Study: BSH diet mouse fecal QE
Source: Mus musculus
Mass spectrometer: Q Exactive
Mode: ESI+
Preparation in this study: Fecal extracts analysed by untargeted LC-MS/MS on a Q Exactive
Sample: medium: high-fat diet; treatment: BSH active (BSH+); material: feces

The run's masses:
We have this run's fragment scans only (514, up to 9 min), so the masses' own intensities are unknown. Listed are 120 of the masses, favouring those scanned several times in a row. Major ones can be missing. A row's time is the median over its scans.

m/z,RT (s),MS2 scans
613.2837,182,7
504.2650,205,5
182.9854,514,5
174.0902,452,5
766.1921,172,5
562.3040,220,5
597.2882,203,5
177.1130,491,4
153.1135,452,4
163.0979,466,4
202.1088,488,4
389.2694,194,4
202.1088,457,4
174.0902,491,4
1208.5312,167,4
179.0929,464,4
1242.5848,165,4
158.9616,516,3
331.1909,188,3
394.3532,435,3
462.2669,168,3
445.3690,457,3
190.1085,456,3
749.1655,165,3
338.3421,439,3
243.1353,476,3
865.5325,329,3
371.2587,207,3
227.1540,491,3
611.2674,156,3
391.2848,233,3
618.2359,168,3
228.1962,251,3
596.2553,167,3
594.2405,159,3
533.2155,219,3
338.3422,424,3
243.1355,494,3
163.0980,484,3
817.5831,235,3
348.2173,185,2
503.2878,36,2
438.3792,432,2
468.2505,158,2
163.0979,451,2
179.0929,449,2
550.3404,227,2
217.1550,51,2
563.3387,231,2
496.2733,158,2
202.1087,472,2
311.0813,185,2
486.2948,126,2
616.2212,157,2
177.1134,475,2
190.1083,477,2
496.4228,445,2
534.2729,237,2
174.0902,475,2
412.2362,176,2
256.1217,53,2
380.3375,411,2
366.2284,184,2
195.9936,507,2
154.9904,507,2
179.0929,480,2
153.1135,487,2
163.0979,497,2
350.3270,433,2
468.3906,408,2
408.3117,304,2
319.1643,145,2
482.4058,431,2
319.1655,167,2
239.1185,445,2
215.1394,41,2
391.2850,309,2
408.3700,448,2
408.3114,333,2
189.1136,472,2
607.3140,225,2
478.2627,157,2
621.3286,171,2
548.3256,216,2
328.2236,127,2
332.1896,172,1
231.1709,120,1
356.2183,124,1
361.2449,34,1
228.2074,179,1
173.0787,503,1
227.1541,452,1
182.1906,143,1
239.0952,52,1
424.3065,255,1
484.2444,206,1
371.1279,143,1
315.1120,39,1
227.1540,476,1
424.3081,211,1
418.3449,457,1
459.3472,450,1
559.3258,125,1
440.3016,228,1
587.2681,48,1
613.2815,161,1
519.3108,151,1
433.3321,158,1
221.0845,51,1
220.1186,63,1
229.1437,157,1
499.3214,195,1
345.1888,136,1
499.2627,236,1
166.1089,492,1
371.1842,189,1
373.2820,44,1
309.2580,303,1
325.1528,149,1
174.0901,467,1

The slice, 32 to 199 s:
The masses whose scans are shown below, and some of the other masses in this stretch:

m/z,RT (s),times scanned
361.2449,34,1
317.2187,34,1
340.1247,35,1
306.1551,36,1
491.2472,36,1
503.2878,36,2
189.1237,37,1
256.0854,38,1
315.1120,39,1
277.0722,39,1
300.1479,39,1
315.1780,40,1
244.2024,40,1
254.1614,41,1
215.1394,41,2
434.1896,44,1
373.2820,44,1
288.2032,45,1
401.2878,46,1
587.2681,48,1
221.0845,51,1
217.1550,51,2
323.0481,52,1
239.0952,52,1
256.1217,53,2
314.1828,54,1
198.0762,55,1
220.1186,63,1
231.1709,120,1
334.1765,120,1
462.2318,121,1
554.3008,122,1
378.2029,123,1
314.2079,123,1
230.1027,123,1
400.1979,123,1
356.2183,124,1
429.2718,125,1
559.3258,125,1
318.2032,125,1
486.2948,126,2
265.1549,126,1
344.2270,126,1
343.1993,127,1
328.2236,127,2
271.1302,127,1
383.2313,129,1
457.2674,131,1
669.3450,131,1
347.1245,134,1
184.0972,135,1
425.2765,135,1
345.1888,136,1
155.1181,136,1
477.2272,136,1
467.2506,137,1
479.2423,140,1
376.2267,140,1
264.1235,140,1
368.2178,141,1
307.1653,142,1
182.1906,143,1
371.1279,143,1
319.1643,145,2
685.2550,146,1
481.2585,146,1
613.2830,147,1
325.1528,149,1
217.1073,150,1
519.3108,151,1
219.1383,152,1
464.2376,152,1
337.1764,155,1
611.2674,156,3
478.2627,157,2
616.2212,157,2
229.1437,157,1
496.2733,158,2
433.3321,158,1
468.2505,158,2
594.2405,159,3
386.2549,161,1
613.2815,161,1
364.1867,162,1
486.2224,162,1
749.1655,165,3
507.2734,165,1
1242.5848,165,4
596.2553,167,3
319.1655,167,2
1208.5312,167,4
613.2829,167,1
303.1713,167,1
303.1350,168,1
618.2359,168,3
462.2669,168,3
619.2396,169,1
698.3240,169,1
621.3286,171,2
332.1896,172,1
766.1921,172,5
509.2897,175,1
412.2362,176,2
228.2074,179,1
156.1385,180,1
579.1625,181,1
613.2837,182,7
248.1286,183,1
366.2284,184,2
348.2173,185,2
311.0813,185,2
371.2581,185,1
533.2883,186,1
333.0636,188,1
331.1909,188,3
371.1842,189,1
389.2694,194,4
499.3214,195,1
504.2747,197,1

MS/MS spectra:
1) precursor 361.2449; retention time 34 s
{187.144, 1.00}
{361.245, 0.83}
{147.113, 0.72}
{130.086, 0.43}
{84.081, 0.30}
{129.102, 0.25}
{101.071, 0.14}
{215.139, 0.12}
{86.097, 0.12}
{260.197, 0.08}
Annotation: C16H33N4O5+; most likely C16H32N4O5 as [M+H]+. No structure assigned. Estimated probability 0.99.
Candidates for C16H32N4O5 [M+H]+, with the chance of each:
- threonylisoleucyllysine, CCC(C)C(NC(=O)C(N)C(C)O)C(=O)NC(CCCCN)C(=O)O (18%)
- threonylleucyllysine, CC(C)CC(NC(=O)C(N)C(C)O)C(=O)NC(CCCCN)C(=O)O (5%)
- not listed (77%)
Peaks:
- 84.081 = C5H10N+
- 86.097 = C5H12N+
- 101.071 = C4H9N2O+
- 129.102 = C6H13N2O+
- 130.086 = C6H12NO2+
- 147.113 = C6H15N2O2+
- 187.144 = C9H19N2O2+
- 215.139 = C10H19N2O3+
- 260.197 = C12H26N3O3+
- 361.245 = C16H33N4O5+ (precursor)

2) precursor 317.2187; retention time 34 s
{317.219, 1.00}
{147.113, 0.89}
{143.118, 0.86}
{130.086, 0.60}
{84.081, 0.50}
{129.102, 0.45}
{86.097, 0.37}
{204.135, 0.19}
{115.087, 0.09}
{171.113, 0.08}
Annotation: C14H29N4O4+; most likely C14H28N4O4 as [M+H]+. No structure assigned. Estimated probability 0.96.
Candidates for C14H28N4O4 [M+H]+, with the chance of each:
- leucylglycyllysine, CC(C)CC(N)C(=O)NCC(=O)NC(CCCCN)C(=O)O (9%)
- isoleucylglycyllysine, CCC(C)C(N)C(=O)NCC(=O)NC(CCCCN)C(=O)O (7%)
- glycylisoleucyllysine, CCC(C)C(NC(=O)CN)C(=O)NC(CCCCN)C(=O)O (4%)
- not listed (80%)
Peaks:
- 84.081 = C5H10N+
- 86.097 = C5H12N+
- 115.087 = C5H11N2O+
- 129.102 = C6H13N2O+
- 130.086 = C6H12NO2+
- 143.118 = C7H15N2O+
- 147.113 = C6H15N2O2+
- 171.113 = C8H15N2O2+
- 204.135 = C8H18N3O3+
- 317.219 = C14H29N4O4+ (precursor)

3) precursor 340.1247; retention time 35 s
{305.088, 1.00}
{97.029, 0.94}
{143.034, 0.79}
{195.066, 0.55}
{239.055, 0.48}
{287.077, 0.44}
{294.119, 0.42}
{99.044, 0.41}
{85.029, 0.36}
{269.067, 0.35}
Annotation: Ion formula probably C12H22NO10+. Estimated probability 0.88.
Peaks:
- 85.029 = C4H5O2+
- 97.029 = C5H5O2+
- 99.044 = C5H7O2+
- 143.034 = C6H7O4+
- 195.066 = C10H11O4+
- 239.055 = C11H11O6+
- 269.067 = C12H13O7+
- 287.077 = C12H15O8+ loss of 2 H2O + NH3
- 294.119 = C11H20NO8+ loss of CH2O2
- 305.088 = C12H17O9+ loss of H2O + NH3

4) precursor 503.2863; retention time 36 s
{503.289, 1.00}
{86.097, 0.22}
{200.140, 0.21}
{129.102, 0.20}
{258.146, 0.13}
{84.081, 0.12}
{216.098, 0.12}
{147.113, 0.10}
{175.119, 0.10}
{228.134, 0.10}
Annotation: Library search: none. Tentative formulas, best first: C26H39N4O6+ 0.22. Small ions: 147.113 C6H15N2O2+, 129.102 C6H13N2O+, 86.097 C5H12N+, 84.081 C5H10N+.

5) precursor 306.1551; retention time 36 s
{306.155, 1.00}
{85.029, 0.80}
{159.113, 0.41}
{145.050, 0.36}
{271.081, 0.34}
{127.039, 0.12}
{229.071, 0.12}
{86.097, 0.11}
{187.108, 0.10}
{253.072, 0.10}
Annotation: Tentatively the lipid CAR 6:1;O3 (C13H23NO7, [M+H]+). Estimated probability 0.64.
Peaks:
- 85.029 = C4H5O2+
- 86.097 = C5H12N+
- 127.039 = C6H7O3+
- 145.050 = C6H9O4+
- 229.071 = C10H13O6+
- 306.155 = C13H24NO7+ (precursor)

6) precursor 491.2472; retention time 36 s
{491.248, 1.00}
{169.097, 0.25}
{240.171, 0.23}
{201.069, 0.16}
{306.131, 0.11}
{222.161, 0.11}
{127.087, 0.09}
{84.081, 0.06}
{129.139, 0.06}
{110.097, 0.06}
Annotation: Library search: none. No formula scored well. Small ions: 169.097 C8H13N2O2+, 129.139 C7H17N2+, 127.087 C6H11N2O+, 110.097 C7H12N+, 84.081 C5H10N+.

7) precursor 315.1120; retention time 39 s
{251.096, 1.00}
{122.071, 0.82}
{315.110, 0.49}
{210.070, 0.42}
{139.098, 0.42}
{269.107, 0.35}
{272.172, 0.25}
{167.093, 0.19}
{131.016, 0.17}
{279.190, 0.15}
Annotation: Ion formula probably C12H19N4O4S+. Estimated probability 0.64.
Candidates for C12H18N4O4S [M+H]+, with the chance of each:
- CC(=C(CCO)S(=O)O)N(C=O)Cc1cnc(C)nc1N (12%)
- not listed (88%)
Peaks:
- 122.071 = C6H8N3+
- 131.016 = C5H7O2S+
- 139.098 = C6H11N4+
- 167.093 = C7H11N4O+
- 210.070 = C9H12N3OS+
- 251.096 = C11H15N4OS+ loss of CH2O2 + H2O
- 269.107 = C11H17N4O2S+ loss of CH2O2
- 315.110 = C12H19N4O4S+ (precursor)

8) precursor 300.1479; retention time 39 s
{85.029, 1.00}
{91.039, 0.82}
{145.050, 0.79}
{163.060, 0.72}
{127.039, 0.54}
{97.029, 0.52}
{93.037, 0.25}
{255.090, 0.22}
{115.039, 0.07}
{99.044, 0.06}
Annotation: Ion formula probably C11H26NO6S+. Estimated probability 0.62.
Peaks:
- 85.029 = C4H5O2+
- 91.039 = C3H7O3+
- 93.037 = C3H9OS+
- 97.029 = C5H5O2+
- 99.044 = C5H7O2+
- 115.039 = C5H7O3+
- 127.039 = C6H7O3+
- 145.050 = C6H9O4+
- 163.060 = C6H11O5+
- 255.090 = C9H19O6S+ loss of C2H7N

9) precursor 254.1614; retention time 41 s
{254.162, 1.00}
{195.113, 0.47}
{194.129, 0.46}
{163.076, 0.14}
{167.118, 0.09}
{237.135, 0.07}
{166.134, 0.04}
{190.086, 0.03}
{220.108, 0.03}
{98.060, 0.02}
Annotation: Tentatively Verpacamide A, NC(N)=NCCCC1NC(=O)C2CCCN2C1=O or a related isomer (C11H19N5O2, [M+H]+). Estimated probability 0.56.
Peaks:
- 98.060 = C5H8NO+
- 166.134 = C9H16N3+ loss of C2H4N2O2
- 167.118 = C9H15N2O+ loss of C2H5N3O
- 194.129 = C10H16N3O+ loss of CH4N2O
- 195.113 = C10H15N2O2+ loss of CH5N3
- 237.135 = C11H17N4O2+ loss of NH3
- 254.162 = C11H20N5O2+ (precursor)

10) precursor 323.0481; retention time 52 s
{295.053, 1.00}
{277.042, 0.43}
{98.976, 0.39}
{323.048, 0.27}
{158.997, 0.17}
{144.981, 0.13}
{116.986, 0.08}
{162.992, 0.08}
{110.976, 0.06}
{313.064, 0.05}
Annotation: Likely calcium adduct ion: CaC16H13NO4+. Estimated probability 0.69.

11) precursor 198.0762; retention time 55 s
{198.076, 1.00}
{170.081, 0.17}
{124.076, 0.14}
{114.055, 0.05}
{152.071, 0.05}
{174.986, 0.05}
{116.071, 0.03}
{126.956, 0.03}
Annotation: Likely Succinyl-L-proline, O=C(O)CCC(=O)N1CCCC1C(=O)O (C9H13NO5, [M+H-H2O]+). Estimated probability 0.81.
Candidates for C9H13NO5 [M+H-H2O]+, with the chance of each:
- Succinyl-L-proline, O=C(O)CCC(=O)N1CCCC1C(=O)O (81%)
- not listed (19%)
Peaks:
- 114.055 = C5H8NO2+ loss of C4H4O2
- 116.071 = C5H10NO2+ loss of C4H2O2
- 124.076 = C7H10NO+ loss of C2H2O3
- 152.071 = C8H10NO2+ loss of CH2O2
- 170.081 = C8H12NO3+ loss of CO
- 198.076 = C9H12NO4+ (precursor)

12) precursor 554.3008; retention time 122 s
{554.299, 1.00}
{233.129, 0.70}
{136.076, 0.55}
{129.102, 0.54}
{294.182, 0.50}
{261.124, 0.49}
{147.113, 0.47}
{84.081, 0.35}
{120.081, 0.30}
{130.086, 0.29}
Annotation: Ion formula probably C26H44N5O6S+. Estimated probability 0.54.
Peaks:
- 84.081 = C5H10N+
- 120.081 = C8H10N+
- 129.102 = C6H13N2O+
- 130.086 = C6H12NO2+
- 136.076 = C8H10NO+
- 147.113 = C6H15N2O2+
- 233.129 = C13H17N2O2+
- 261.124 = C14H17N2O3+
- 294.182 = C15H24N3O3+
- 554.299 = C26H44N5O6S+ (precursor)

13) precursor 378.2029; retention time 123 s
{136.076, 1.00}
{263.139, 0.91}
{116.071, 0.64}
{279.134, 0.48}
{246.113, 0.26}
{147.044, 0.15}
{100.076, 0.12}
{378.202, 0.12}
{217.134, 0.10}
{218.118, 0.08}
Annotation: Tentatively Val-Tyr-Pro, CC(C)C(N)C(=O)NC(Cc1ccc(O)cc1)C(=O)N1CCCC1C(=O)O or a related isomer (C19H27N3O5, [M+H]+). Estimated probability 0.52. Class: Carboxylic acids and derivatives.
Candidates for C19H27N3O5 [M+H]+, with the chance of each:
- Val-Tyr-Pro, CC(C)C(N)C(=O)NC(Cc1ccc(O)cc1)C(=O)N1CCCC1C(=O)O (13%)
- NCCCCC(=O)NC(Cc1ccc(O)cc1)C(=O)N1CCCC1C(=O)O (in silico) (11%)
- Tyr-Val-Pro, CC(C)C(NC(=O)C(N)Cc1ccc(O)cc1)C(=O)N1CCCC1C(=O)O (7%)
- not listed (69%)
Peaks:
- 100.076 = C5H10NO+
- 116.071 = C5H10NO2+
- 136.076 = C8H10NO+
- 147.044 = C9H7O2+
- 217.134 = C13H17N2O+
- 218.118 = C13H16NO2+
- 246.113 = C14H16NO3+
- 263.139 = C14H19N2O3+
- 279.134 = C14H19N2O4+ loss of C5H9NO
- 378.202 = C19H28N3O5+ (precursor)

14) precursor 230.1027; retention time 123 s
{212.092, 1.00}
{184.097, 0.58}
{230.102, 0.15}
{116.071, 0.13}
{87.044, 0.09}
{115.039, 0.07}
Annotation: Likely 1-(4-carboxybutanoyl)pyrrolidine-2-carboxylic acid, O=C(O)CCCC(=O)N1CCCC1C(=O)O (C10H15NO5, [M+H]+). Estimated probability 0.72.
Candidates for C10H15NO5 [M+H]+, with the chance of each:
- 1-(4-carboxybutanoyl)pyrrolidine-2-carboxylic acid, O=C(O)CCCC(=O)N1CCCC1C(=O)O (72%)
- 1-[(3R)-3-carboxybutanoyl]pyrrolidine-2-carboxylic acid, CC(CC(=O)N1CCCC1C(=O)O)C(=O)O (3%)
- not listed (25%)
Peaks:
- 87.044 = C4H7O2+
- 115.039 = C5H7O3+
- 116.071 = C5H10NO2+
- 184.097 = C9H14NO3+ loss of CH2O2
- 212.092 = C10H14NO4+ loss of H2O
- 230.102 = C10H16NO5+ (precursor)

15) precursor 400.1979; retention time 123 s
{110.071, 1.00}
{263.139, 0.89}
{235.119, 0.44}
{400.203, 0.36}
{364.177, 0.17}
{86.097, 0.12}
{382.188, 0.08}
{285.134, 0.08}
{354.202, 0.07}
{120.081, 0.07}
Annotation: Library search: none. Tentative formulas, best first: C20H26N5O4+ 0.50. Neutral losses: 2 H2O to 364.177. Small ions: 120.081 C8H10N+, 110.071 C5H8N3+, 86.097 C5H12N+.

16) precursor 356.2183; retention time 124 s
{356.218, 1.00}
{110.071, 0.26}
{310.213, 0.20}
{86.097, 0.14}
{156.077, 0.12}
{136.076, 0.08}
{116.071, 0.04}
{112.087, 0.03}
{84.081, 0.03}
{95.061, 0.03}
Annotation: [M+H]+ of C17H29N3O5; best candidate, uncertain: N(alpha)-acetyl-N(tele)-(1,4-dihydroxynonan-3-yl)-histidine, CCCCCC(O)C(CCO)n1cnc(CC(NC(C)=O)C(=O)O)c1. This scan alone may not settle the call. Estimated probability 0.68.
Candidates for C17H29N3O5 [M+H]+, with the chance of each:
- N(alpha)-acetyl-N(tele)-(1,4-dihydroxynonan-3-yl)-histidine, CCCCCC(O)C(CCO)n1cnc(CC(NC(C)=O)C(=O)O)c1 (68%)
- not listed (32%)
Peaks:
- 84.081 = C5H10N+
- 86.097 = C5H12N+
- 95.061 = C5H7N2+
- 110.071 = C5H8N3+
- 112.087 = C5H10N3+
- 116.071 = C5H10NO2+
- 136.076 = C8H10NO+
- 156.077 = C6H10N3O2+
- 310.213 = C16H28N3O3+ loss of CH2O2
- 356.218 = C17H30N3O5+ (precursor)

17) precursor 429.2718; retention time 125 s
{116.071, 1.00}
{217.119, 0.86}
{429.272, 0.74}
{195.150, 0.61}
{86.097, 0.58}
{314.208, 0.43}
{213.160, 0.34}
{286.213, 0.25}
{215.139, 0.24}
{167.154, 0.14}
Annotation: C20H37N4O6+; most likely C20H36N4O6 as [M+H]+. No structure assigned. Estimated probability 0.85.
Peaks:
- 86.097 = C5H12N+
- 116.071 = C5H10NO2+
- 167.154 = C10H19N2+
- 195.150 = C11H19N2O+
- 213.160 = C11H21N2O2+
- 215.139 = C10H19N2O3+
- 217.119 = C9H17N2O4+
- 286.213 = C14H28N3O3+
- 314.208 = C15H28N3O4+
- 429.272 = C20H37N4O6+ (precursor)

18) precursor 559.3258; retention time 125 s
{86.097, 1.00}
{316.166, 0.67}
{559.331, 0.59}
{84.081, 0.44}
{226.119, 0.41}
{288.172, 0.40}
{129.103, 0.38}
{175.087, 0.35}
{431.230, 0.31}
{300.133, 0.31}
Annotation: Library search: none. No formula scored well. Small ions: 129.103 C6H13N2O+, 86.097 C5H12N+, 84.081 C5H10N+.

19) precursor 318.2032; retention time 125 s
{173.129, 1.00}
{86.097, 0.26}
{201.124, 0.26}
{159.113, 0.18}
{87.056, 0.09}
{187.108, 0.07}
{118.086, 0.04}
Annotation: C14H28N3O5+; most likely C14H27N3O5 as [M+H]+. No structure assigned. Estimated probability 0.95.
Candidates for C14H27N3O5 [M+H]+, with the chance of each:
- Ser-Val-Ile, CCC(C)C(NC(=O)C(NC(=O)C(N)CO)C(C)C)C(=O)O (20%)
- Ser-Val-Leu, CC(C)CC(NC(=O)C(NC(=O)C(N)CO)C(C)C)C(=O)O (15%)
- Ser-Leu-Val, CC(C)CC(NC(=O)C(N)CO)C(=O)NC(C(=O)O)C(C)C (7%)
- not listed (58%)
Peaks:
- 86.097 = C5H12N+
- 87.056 = C3H7N2O+
- 118.086 = C5H12NO2+
- 159.113 = C7H15N2O2+
- 173.129 = C8H17N2O2+
- 187.108 = C8H15N2O3+
- 201.124 = C9H17N2O3+

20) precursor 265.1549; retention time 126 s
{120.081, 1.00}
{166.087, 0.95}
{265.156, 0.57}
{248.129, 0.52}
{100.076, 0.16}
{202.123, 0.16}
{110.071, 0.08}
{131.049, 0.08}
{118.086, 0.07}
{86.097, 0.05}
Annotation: [M+H]+ of C14H20N2O3; best candidate, uncertain: 2-(5-aminopentanoylamino)-3-phenylpropanoic acid, NCCCCC(=O)NC(Cc1ccccc1)C(=O)O. Estimated probability 0.58.
Candidates for C14H20N2O3 [M+H]+, with the chance of each:
- 2-(5-aminopentanoylamino)-3-phenylpropanoic acid, NCCCCC(=O)NC(Cc1ccccc1)C(=O)O (58%)
- not listed (42%)
Peaks:
- 86.097 = C5H12N+
- 100.076 = C5H10NO+
- 118.086 = C5H12NO2+
- 120.081 = C8H10N+
- 131.049 = C9H7O+
- 166.087 = C9H12NO2+ loss of C5H9NO
- 202.123 = C13H16NO+ loss of CH5NO2
- 248.129 = C14H18NO3+ loss of NH3
- 265.156 = C14H21N2O3+ (precursor)

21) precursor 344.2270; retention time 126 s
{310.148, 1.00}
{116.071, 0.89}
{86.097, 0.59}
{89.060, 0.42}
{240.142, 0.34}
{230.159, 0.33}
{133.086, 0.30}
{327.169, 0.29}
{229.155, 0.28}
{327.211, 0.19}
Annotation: Ion formula probably C14H34NO8+. This scan alone may not settle the call.

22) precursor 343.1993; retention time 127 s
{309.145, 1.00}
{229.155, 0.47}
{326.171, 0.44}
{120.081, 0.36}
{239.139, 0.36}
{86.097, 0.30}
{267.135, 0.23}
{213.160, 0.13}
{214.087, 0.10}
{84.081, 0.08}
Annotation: Ion formula probably C15H27N4O5+. Estimated probability 0.77.
Peaks:
- 84.081 = C5H10N+
- 86.097 = C5H12N+
- 120.081 = C8H10N+
- 213.160 = C11H21N2O2+
- 214.087 = C13H12NO2+
- 229.155 = C11H21N2O3+
- 239.139 = C12H19N2O3+
- 267.135 = C13H19N2O4+ loss of C2H8N2O
- 326.171 = C15H24N3O5+ loss of NH3

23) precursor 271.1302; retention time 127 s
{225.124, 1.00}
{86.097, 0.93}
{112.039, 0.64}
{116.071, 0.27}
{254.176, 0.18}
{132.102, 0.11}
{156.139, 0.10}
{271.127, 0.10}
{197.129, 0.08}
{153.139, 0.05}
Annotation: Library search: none. Tentative formulas, best first: C12H19N2O5+ 0.59. The first would be C12H18N2O5 as [M+H]+. If C12H19N2O5+: assigned ions: 225.124 C11H17N2O3+, 197.129 C10H17N2O2+, 156.139 C9H18NO+, 153.139 C9H17N2+, 132.102 C6H14NO2+, 116.071 C5H10NO2+, 112.039 C5H6NO2+, 86.097 C5H12N+. Neutral losses: CH2O2 to 225.124.

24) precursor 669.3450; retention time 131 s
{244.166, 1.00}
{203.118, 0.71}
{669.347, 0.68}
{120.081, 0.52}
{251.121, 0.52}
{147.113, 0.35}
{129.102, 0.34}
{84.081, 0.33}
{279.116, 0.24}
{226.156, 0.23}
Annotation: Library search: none. No formula scored well. Small ions: 147.113 C6H15N2O2+, 129.102 C6H13N2O+, 120.081 C8H10N+, 84.081 C5H10N+.

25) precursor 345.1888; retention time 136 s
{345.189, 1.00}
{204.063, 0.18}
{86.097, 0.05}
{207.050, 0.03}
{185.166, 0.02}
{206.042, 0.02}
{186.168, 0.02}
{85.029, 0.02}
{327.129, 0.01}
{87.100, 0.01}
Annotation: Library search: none. No formula scored well. Small ions: 86.097 C5H12N+, 85.029 C4H5O2+.

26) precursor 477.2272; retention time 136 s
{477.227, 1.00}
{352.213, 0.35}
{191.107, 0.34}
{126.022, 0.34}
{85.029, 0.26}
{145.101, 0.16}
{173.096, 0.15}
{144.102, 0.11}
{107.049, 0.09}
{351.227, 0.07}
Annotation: Ion formula probably C21H37N2O8S+. Estimated probability 0.72.
Peaks:
- 85.029 = C4H5O2+
- 107.049 = C7H7O+
- 126.022 = C2H8NO3S+
- 144.102 = C7H14NO2+
- 145.101 = C11H13+
- 173.096 = C12H13O+
- 191.107 = C12H15O2+
- 351.227 = C19H31N2O4+
- 352.213 = C19H30NO5+
- 477.227 = C21H37N2O8S+ (precursor)

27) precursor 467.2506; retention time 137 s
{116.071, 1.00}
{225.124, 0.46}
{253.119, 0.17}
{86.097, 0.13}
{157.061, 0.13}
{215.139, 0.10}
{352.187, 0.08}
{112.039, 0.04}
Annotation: Ion formula probably C22H35N4O7+. Estimated probability 0.53.
Peaks:
- 86.097 = C5H12N+
- 112.039 = C5H6NO2+
- 116.071 = C5H10NO2+
- 157.061 = C6H9N2O3+
- 215.139 = C10H19N2O3+
- 225.124 = C11H17N2O3+
- 253.119 = C12H17N2O4+
- 352.187 = C17H26N3O5+

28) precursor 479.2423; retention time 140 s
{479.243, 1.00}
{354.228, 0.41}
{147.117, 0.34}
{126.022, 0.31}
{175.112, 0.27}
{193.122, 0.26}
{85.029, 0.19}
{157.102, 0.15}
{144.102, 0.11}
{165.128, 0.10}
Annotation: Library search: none. Tentative formulas, best first: C21H39N2O8S+ 0.71. If C21H39N2O8S+: assigned ions: 354.228 C19H32NO5+, 193.122 C12H17O2+, 175.112 C12H15O+, 165.128 C11H17O+, 157.102 C12H13+, 147.117 C11H15+, 144.102 C7H14NO2+, 126.022 C2H8NO3S+, 85.029 C4H5O2+.

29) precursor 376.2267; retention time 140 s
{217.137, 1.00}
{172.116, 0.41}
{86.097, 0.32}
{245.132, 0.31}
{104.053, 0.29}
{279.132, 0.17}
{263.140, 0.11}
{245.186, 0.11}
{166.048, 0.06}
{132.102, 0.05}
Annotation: C17H34N3O4S+; most likely C17H33N3O4S as [M+H]+. No structure assigned. This scan alone may not settle the call. Estimated probability 0.90.
Peaks:
- 86.097 = C5H12N+
- 104.053 = C4H10NS+
- 132.102 = C6H14NO2+
- 172.116 = C9H18NS+
- 217.137 = C10H21N2OS+
- 245.132 = C11H21N2O2S+
- 245.186 = C12H25N2O3+

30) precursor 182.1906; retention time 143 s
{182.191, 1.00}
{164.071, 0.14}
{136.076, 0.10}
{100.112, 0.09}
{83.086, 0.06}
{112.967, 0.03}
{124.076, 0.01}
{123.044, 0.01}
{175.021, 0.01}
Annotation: Composition C12H24N+; not identified further.

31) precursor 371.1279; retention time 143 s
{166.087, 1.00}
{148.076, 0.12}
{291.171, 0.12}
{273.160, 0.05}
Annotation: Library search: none. Tentative formulas, best first: C16H23N2O6S+ 0.78. The first would be C16H22N2O6S as [M+H]+. If C16H23N2O6S+: peaks explained: 291.171 C16H23N2O3+, 273.160 C16H21N2O2+, 166.087 C9H12NO2+, 148.076 C9H10NO+. Neutral losses: SO3 to 291.171.

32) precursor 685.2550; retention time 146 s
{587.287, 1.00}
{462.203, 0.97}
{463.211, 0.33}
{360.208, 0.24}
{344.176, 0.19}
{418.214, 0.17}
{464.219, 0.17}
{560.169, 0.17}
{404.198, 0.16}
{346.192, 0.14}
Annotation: C33H41N4O10S+; most likely C33H40N4O10S as [M+H]+. No structure assigned. Estimated probability 0.77. Class: Tetrapyrroles and derivatives.
Candidates for C33H40N4O10S [M+H]+, with the chance of each:
- CCC1=C(C)C(=CC2=NC(=Cc3[nH]c(CC4NC(=O)C(C)=C4C(C)OS(=O)(=O)O)c(C)c3CCC(=O)O)C(CCC(=O)O)=C2C)NC1=O (in silico) (10%)
- not listed (90%)
Peaks:
- 346.192 = C22H24N3O+
- 360.208 = C23H26N3O+
- 404.198 = C24H26N3O3+
- 418.214 = C25H28N3O3+
- 462.203 = C26H28N3O5+
- 464.219 = C26H30N3O5+
- 560.169 = C26H30N3O9S+
- 587.287 = C33H39N4O6+ loss of H2O4S

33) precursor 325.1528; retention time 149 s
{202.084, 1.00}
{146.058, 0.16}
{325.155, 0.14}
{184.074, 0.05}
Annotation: C17H22N2NaO3+; most likely C17H22N2O3 as [M+Na]+. No structure assigned. Estimated probability 0.72.
Peaks:
- 146.058 = C7H9NNaO+
- 202.084 = C10H13NNaO2+
- 325.155 = C17H22N2NaO3+ (precursor)

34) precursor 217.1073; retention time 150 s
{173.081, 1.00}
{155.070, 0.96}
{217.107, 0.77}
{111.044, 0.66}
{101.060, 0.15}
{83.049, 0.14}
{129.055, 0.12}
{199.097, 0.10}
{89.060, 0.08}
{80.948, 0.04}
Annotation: [M+H]+ of C10H16O5; best candidate, uncertain: Lactone G (AA-DEG), O=C1CCCCC(=O)OCCOCCO1. Estimated probability 0.62.
Candidates for C10H16O5 [M+H]+, with the chance of each:
- Lactone G (AA-DEG), O=C1CCCCC(=O)OCCOCCO1 (62%)
- not listed (38%)
Peaks:
- 83.049 = C5H7O+
- 89.060 = C4H9O2+
- 101.060 = C5H9O2+
- 111.044 = C6H7O2+
- 129.055 = C6H9O3+ loss of C4H8O2
- 155.070 = C8H11O3+ loss of C2H6O2
- 173.081 = C8H13O4+ loss of C2H4O
- 199.097 = C10H15O4+ loss of H2O
- 217.107 = C10H17O5+ (precursor)

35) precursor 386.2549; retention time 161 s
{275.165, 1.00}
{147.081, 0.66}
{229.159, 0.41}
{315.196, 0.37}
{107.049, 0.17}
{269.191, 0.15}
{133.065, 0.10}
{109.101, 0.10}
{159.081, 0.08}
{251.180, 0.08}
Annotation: Ion formula probably C20H36NO6+. This scan alone may not settle the call. Estimated probability 0.67.
Peaks:
- 107.049 = C7H7O+
- 109.101 = C8H13+
- 133.065 = C9H9O+
- 147.081 = C10H11O+
- 159.081 = C11H11O+
- 251.180 = C19H23+
- 269.191 = C19H25O+
- 275.165 = C17H23O3+
- 315.196 = C20H27O3+

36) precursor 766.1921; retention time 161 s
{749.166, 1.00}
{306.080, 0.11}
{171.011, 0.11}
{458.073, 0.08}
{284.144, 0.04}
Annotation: [M+NH4]+ of C37H36N2O9S3; best candidate, uncertain: Acid Blue 9, CCN(Cc1cccc(S(=O)(=O)O)c1)c1ccc(C(=C2C=CC(=[N+](CC)Cc3cccc(S(=O)(=O)[O-])c3)C=C2)c2ccccc2S(=O)(=O)O)cc1. Estimated probability 0.60. Class: Benzene and substituted derivatives.
Candidates for C37H36N2O9S3 [M+NH4]+, with the chance of each:
- Acid Blue 9, CCN(Cc1cccc(S(=O)(=O)O)c1)c1ccc(C(=C2C=CC(=[N+](CC)Cc3cccc(S(=O)(=O)[O-])c3)C=C2)c2ccccc2S(=O)(=O)O)cc1 (60%)
- CCN(Cc1ccccc1S(=O)(=O)O)c1ccc(C(=C2C=CC(=[N+](CC)Cc3ccccc3S(=O)(=O)O)C=C2)c2ccccc2S(=O)(=O)[O-])cc1 (7%)
- C.I. Acid Green 5, CCN(Cc1cccc(S(=O)(=O)O)c1)c1ccc(C(=C2C=CC(=[N+](CC)Cc3cccc(S(=O)(=O)[O-])c3)C=C2)c2ccc(S(=O)(=O)O)cc2)cc1 (4%)
- CCN(Cc1ccc(S(=O)(=O)O)cc1)c1ccc(C(=C2C=CC(=[N+](CC)Cc3ccc(S(=O)(=O)O)cc3)C=C2)c2ccccc2S(=O)(=O)[O-])cc1 (3%)
- not listed (26%)
Peaks:
- 171.011 = C7H7O3S+
- 749.166 = C37H37N2O9S3+ loss of NH3

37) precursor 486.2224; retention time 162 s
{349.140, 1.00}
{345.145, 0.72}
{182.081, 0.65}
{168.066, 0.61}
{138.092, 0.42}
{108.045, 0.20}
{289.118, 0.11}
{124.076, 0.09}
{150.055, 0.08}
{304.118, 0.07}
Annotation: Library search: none. Tentative formulas, best first: C25H32N3O7+ 0.08. Small ions: 168.066 C8H10NO3+, 138.092 C8H12NO+, 124.076 C7H10NO+, 108.045 C6H6NO+.

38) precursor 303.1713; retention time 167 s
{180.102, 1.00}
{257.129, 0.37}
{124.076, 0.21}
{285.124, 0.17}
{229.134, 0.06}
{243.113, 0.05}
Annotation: Ion formula probably C17H23N2O3+. Estimated probability 0.75.
Peaks:
- 124.076 = C7H10NO+
- 180.102 = C10H14NO2+
- 229.134 = C14H17N2O+ loss of C3H6O2
- 243.113 = C14H15N2O2+ loss of C3H8O
- 257.129 = C15H17N2O2+ loss of C2H6O

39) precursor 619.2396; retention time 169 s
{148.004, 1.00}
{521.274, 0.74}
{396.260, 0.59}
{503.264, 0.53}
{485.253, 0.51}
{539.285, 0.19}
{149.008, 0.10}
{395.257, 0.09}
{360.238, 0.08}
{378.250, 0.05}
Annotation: C26H45NNaO10S2+; most likely C26H45NO10S2 as [M+Na]+. No structure assigned. The selected precursor is its M+1 isotope peak. Estimated probability 0.81.

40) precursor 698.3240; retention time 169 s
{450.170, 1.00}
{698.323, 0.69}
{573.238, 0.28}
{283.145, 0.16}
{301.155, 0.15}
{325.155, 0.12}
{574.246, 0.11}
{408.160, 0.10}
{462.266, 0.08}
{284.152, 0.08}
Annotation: Ion formula probably C35H48N5O8S+. Estimated probability 0.74.
Candidates for C35H47N5O8S [M+H]+, with the chance of each:
- C=CC1=C(C)C(Cc2[nH]c(Cc3[nH]c(CC4NC(=O)C(CC)=C4C)c(C)c3CCC(=O)O)c(CCC(=O)NCCS(=O)(=O)O)c2C)NC1=O (in silico) (15%)
- not listed (85%)
Peaks:
- 408.160 = C19H26N3O5S+
- 450.170 = C21H28N3O6S+
- 573.238 = C28H37N4O7S+
- 698.323 = C35H48N5O8S+ (precursor)

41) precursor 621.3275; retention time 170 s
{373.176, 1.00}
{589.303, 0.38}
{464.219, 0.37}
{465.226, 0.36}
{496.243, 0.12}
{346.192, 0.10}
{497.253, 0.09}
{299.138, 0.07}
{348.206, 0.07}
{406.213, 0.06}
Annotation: Ion formula probably C34H45N4O7+. Estimated probability 0.74.
Peaks:
- 299.138 = C17H19N2O3+
- 346.192 = C22H24N3O+
- 373.176 = C20H25N2O5+
- 406.213 = C24H28N3O3+
- 464.219 = C26H30N3O5+
- 496.243 = C27H34N3O6+
- 497.253 = C29H37O7+
- 589.303 = C33H41N4O6+ loss of CH4O

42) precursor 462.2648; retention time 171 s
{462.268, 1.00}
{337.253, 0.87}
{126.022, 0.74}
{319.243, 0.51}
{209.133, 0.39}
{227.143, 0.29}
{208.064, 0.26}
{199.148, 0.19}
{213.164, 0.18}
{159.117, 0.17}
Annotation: Ion formula probably C26H40NO4S+. Estimated probability 0.64.
Peaks:
- 126.022 = C2H8NO3S+
- 159.117 = C12H15+
- 199.148 = C15H19+
- 208.064 = C7H14NO4S+
- 209.133 = C16H17+
- 213.164 = C16H21+
- 227.143 = C16H19O+
- 319.243 = C24H31+
- 337.253 = C24H33O+
- 462.268 = C26H40NO4S+ (precursor)

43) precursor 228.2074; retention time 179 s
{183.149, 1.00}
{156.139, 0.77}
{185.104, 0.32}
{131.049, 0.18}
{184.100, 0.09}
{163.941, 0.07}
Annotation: Ion formula probably C12H26N3O+. The call may need more than this one scan. Estimated probability 0.71.
Peaks:
- 156.139 = C9H18NO+ loss of C3H8N2
- 183.149 = C10H19N2O+ loss of C2H7N

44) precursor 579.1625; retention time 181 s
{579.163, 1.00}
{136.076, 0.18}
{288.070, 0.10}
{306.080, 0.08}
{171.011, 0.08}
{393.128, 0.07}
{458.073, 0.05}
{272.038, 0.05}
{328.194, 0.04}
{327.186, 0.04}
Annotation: Composition C30H31N2O6S2+; not identified further. Estimated probability 0.93.
Peaks:
- 136.076 = C8H10NO+
- 171.011 = C7H7O3S+
- 272.038 = C14H10NO3S+
- 288.070 = C15H14NO3S+
- 306.080 = C15H16NO4S+
- 327.186 = C23H23N2+
- 328.194 = C23H24N2+•
- 393.128 = C22H21N2O3S+
- 458.073 = C22H20NO6S2+
- 579.163 = C30H31N2O6S2+ (precursor)

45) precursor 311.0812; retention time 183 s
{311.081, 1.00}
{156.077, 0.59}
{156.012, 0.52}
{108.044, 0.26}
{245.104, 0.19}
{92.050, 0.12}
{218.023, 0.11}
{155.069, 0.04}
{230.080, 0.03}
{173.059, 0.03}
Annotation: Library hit: Sulfadimethoxine; C12H14N4O4S; [M+H]+; COc1cc(NS(=O)(=O)c2ccc(N)cc2)nc(OC)n1.
Peaks:
- 92.050 = C6H6N+
- 108.044 = C6H6NO+
- 156.012 = C6H6NO2S+
- 156.077 = C6H10N3O2+
- 218.023 = C6H8N3O4S+ loss of C6H7N
- 245.104 = C12H13N4O2+ loss of H2O2S
- 311.081 = C12H15N4O4S+ (precursor)

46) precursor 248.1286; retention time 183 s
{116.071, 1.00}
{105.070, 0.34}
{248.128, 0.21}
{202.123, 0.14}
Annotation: [M+H]+ of C14H17NO3; best candidate, uncertain: 1-(3-phenylpropanoyl)pyrrolidine-2-carboxylic acid, O=C(O)C1CCCN1C(=O)CCc1ccccc1. Estimated probability 0.59. Class: Carboxylic acids and derivatives.
Candidates for C14H17NO3 [M+H]+, with the chance of each:
- 1-(3-phenylpropanoyl)pyrrolidine-2-carboxylic acid, O=C(O)C1CCCN1C(=O)CCc1ccccc1 (59%)
- not listed (41%)
Peaks:
- 105.070 = C8H9+
- 116.071 = C5H10NO2+
- 202.123 = C13H16NO+ loss of CH2O2
- 248.128 = C14H18NO3+ (precursor)

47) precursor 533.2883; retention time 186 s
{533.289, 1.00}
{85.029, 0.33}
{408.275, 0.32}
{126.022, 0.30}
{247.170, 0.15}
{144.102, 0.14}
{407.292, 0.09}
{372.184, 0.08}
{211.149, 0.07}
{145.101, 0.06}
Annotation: Ion formula probably C25H45N2O8S+. Estimated probability 0.68.
Candidates for C25H44N2O8S [M+H]+, with the chance of each:
- C[N+](C)(C)CC(CC(=O)[O-])OC(=O)CCCCC=CCC=CCCCCCC(=O)NCCS(=O)(=O)O (in silico) (15%)
- not listed (85%)
Peaks:
- 85.029 = C4H5O2+
- 126.022 = C2H8NO3S+
- 144.102 = C7H14NO2+
- 145.101 = C11H13+
- 211.149 = C16H19+
- 247.170 = C16H23O2+
- 372.184 = C18H30NO5S+
- 407.292 = C23H39N2O4+
- 408.275 = C23H38NO5+
- 533.289 = C25H45N2O8S+ (precursor)

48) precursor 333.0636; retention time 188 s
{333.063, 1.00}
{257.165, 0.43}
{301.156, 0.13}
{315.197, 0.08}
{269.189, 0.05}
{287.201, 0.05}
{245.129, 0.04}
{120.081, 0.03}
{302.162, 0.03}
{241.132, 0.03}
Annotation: Appears at about the same time as scan 45, and together they fit one molecule, C12H14N4O4S, as [M+H]+ there and [M+Na]+ here. The ion is then C12H14N4NaO4S+.

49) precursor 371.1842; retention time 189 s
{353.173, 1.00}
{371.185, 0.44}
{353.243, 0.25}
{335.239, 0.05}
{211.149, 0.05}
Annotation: Ion formula probably C20H28NaO5+. Estimated probability 0.53.
Peaks:
- 353.173 = C20H26NaO4+ loss of H2O
- 371.185 = C20H28NaO5+ (precursor)

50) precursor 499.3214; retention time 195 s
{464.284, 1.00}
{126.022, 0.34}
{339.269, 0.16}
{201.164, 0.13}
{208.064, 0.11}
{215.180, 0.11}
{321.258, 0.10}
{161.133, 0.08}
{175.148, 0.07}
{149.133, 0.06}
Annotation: Ion formula probably C26H47N2O5S+. Estimated probability 0.65. Class: Steroids and steroid derivatives.
Candidates, with the chance of each:
- CC(CCC(=O)NCCS(=O)(=O)O)C1CCC2C3CC=C4CC(O)CCC4(C)C3CCC12C as [M+NH4]+ (9%)
- CC(CCC(=O)NCCS(=O)(=O)O)C1CCC2C3C(O)CC4CC=CCC4(C)C3CCC12C as [M+NH4]+ (in silico) (3%)
- CC(CCC(=O)NCCS(=O)(=O)O)C1CCC2C3C(O)CC4CC(N)CCC4(C)C3CCC12C as [M+H]+ (3%)
- not listed (85%)
Peaks:
- 126.022 = C2H8NO3S+
- 149.133 = C11H17+
- 161.133 = C12H17+
- 175.148 = C13H19+
- 201.164 = C15H21+
- 208.064 = C7H14NO4S+
- 215.180 = C16H23+
- 339.269 = C24H35O+
- 464.284 = C26H42NO4S+ loss of H2O + NH3

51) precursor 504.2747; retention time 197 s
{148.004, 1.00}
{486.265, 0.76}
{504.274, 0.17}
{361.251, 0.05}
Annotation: Ion formula probably C26H43NNaO5S+. Estimated probability 0.78.
Candidates for C26H43NO5S [M+Na]+, with the chance of each:
- CC(CCC(=O)NCCS(=O)(=O)O)C1CCC2C3CC=C4CC(O)CCC4(C)C3CCC12C (17%)
- not listed (83%)
Peaks:
- 486.265 = C26H41NNaO4S+ loss of H2O
- 504.274 = C26H43NNaO5S+ (precursor)

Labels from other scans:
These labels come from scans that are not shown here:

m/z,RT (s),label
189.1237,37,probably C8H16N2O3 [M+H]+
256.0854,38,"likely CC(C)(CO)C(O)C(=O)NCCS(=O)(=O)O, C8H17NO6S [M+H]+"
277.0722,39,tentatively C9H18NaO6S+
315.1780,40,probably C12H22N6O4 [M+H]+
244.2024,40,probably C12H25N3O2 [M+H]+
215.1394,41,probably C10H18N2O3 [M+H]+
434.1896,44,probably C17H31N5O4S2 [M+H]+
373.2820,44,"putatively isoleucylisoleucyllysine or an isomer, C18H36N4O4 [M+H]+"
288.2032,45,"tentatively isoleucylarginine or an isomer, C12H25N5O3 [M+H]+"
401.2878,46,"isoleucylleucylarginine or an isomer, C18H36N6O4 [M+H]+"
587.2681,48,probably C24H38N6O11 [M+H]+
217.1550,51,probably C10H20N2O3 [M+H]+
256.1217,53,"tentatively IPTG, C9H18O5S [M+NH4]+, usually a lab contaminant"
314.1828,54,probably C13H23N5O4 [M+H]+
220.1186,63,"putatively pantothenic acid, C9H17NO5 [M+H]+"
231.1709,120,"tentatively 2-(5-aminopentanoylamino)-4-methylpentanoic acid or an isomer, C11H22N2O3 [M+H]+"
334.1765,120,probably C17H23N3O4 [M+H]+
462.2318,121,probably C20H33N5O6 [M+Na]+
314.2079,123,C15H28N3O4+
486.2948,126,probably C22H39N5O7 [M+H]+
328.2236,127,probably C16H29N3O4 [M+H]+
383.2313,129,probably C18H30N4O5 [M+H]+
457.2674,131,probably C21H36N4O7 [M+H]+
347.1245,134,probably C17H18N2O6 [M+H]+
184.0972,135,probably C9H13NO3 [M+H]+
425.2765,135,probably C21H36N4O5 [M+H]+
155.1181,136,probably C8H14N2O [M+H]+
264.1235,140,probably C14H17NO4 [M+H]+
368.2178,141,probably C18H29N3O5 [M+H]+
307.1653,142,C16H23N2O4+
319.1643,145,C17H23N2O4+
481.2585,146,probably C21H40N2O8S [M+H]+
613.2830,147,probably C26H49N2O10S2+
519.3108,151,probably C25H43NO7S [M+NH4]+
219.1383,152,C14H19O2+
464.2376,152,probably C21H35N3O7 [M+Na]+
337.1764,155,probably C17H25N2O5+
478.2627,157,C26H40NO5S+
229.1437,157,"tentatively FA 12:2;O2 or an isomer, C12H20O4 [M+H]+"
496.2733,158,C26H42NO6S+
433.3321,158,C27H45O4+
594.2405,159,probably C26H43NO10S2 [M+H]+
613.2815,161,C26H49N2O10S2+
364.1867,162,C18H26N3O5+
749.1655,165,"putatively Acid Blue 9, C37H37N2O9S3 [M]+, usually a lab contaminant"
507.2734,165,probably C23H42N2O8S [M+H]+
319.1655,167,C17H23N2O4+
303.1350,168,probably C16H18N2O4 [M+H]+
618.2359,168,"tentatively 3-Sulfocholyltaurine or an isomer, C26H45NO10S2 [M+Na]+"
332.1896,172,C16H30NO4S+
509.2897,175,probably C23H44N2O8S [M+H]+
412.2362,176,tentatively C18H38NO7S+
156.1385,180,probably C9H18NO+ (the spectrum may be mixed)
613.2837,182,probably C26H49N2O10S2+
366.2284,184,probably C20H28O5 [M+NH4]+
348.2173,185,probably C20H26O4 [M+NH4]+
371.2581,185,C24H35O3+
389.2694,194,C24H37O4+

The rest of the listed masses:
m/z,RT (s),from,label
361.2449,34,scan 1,probably C16H32N4O5 [M+H]+
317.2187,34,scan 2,probably C14H28N4O4 [M+H]+
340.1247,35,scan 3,tentatively C12H22NO10+
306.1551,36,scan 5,"tentatively CAR 6:1;O3, C13H23NO7 [M+H]+"
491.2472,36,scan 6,unlabelled
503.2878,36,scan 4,unlabelled
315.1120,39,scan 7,tentatively C12H19N4O4S+
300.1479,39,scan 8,tentatively C11H26NO6S+
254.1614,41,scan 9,"tentatively Verpacamide A or an isomer, C11H19N5O2 [M+H]+"
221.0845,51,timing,"probably [M+H-H2O]+ of the molecule that gives 256.1217 (tentatively IPTG), usually a lab contaminant"
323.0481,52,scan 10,probably a calcium adduct ion
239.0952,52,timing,"probably [M+H]+ of the molecule that gives 256.1217 (tentatively IPTG), usually a lab contaminant"
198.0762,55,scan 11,"likely Succinyl-L-proline, C9H13NO5 [M+H-H2O]+"
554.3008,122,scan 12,tentatively C26H44N5O6S+
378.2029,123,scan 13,"tentatively Val-Tyr-Pro or an isomer, C19H27N3O5 [M+H]+"
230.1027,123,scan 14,"likely 1-(4-carboxybutanoyl)pyrrolidine-2-carboxylic acid, C10H15NO5 [M+H]+"
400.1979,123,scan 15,unlabelled
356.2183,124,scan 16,"tentatively N(alpha)-acetyl-N(tele)-(1,4-dihydroxynonan-3-yl)-histidine, C17H29N3O5 [M+H]+"
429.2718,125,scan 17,probably C20H36N4O6 [M+H]+
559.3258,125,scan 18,unlabelled
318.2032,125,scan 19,probably C14H27N3O5 [M+H]+
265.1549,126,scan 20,"tentatively 2-(5-aminopentanoylamino)-3-phenylpropanoic acid, C14H20N2O3 [M+H]+"
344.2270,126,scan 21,tentatively C14H34NO8+
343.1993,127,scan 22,tentatively C15H27N4O5+
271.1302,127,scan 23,unlabelled
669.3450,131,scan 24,unlabelled
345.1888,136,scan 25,unlabelled
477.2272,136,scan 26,tentatively C21H37N2O8S+
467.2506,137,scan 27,tentatively C22H35N4O7+
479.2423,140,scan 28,unlabelled
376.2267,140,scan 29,probably C17H33N3O4S [M+H]+
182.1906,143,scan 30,probably C12H24N+
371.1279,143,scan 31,unlabelled
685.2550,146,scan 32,probably C33H40N4O10S [M+H]+
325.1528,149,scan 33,probably C17H22N2O3 [M+Na]+
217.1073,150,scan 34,"tentatively Lactone G (AA-DEG), C10H16O5 [M+H]+, usually a lab contaminant"
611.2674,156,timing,probably [M+NH4]+ of the molecule that gives 594.2405 (C26H43NO10S2)
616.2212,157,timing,probably [M+Na]+ of the molecule that gives 594.2405 (C26H43NO10S2)
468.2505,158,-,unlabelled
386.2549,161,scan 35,tentatively C20H36NO6+
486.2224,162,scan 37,unlabelled
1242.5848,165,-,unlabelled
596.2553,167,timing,probably [M+H]+ of the molecule that gives 618.2359 (tentatively 3-Sulfocholyltaurine or an isomer)
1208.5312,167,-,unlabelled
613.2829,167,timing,probably [M+NH4]+ of the molecule that gives 618.2359 (tentatively 3-Sulfocholyltaurine or an isomer)
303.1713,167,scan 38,tentatively C17H23N2O3+
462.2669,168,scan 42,tentatively C26H40NO4S+
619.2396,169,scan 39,perhaps an isotope peak of C26H45NNaO10S2+
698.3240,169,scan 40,tentatively C35H48N5O8S+
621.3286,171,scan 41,tentatively C34H45N4O7+
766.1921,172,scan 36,"tentatively Acid Blue 9, C37H36N2O9S3 [M+NH4]+, usually a lab contaminant"
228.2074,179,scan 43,tentatively C12H26N3O+
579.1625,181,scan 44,C30H31N2O6S2+
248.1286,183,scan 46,"tentatively 1-(3-phenylpropanoyl)pyrrolidine-2-carboxylic acid, C14H17NO3 [M+H]+"
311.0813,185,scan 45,"putatively Sulfadimethoxine, C12H14N4O4S [M+H]+, often an added standard"
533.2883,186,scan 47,tentatively C25H45N2O8S+
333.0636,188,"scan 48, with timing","probably [M+Na]+ of the molecule that gives 311.0813 (putatively Sulfadimethoxine), often an added standard"
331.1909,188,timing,probably [M+H-H2O]+ of the molecule that gives 366.2284 (C20H28O5)
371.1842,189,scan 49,tentatively C20H28NaO5+
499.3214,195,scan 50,tentatively C26H47N2O5S+
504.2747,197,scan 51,tentatively C26H43NNaO5S+

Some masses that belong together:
- At 53 s, 3 masses probably come from one molecule, tentatively IPTG (C9H18O5S), usually a lab contaminant: 256.1217 [M+NH4]+, 239.0952 [M+H]+ and 221.0845 [M+H-H2O]+.
- At 159 s, 3 masses probably come from one molecule, C26H43NO10S2: 594.2405 [M+H]+, 616.2212 [M+Na]+ and 611.2674 [M+NH4]+.
- At 168 s, 3 masses probably come from one molecule, tentatively 3-Sulfocholyltaurine or an isomer (C26H45NO10S2): 618.2359 [M+Na]+, 596.2553 [M+H]+ and 613.2829 [M+NH4]+.
- At 184 s, 2 masses probably come from one molecule, C20H28O5: 366.2284 [M+NH4]+ and 331.1909 [M+H-H2O]+.
- At 185 s, 2 masses probably come from one molecule, putatively Sulfadimethoxine (C12H14N4O4S), often an added standard: 311.0813 [M+H]+ and 333.0636 [M+Na]+.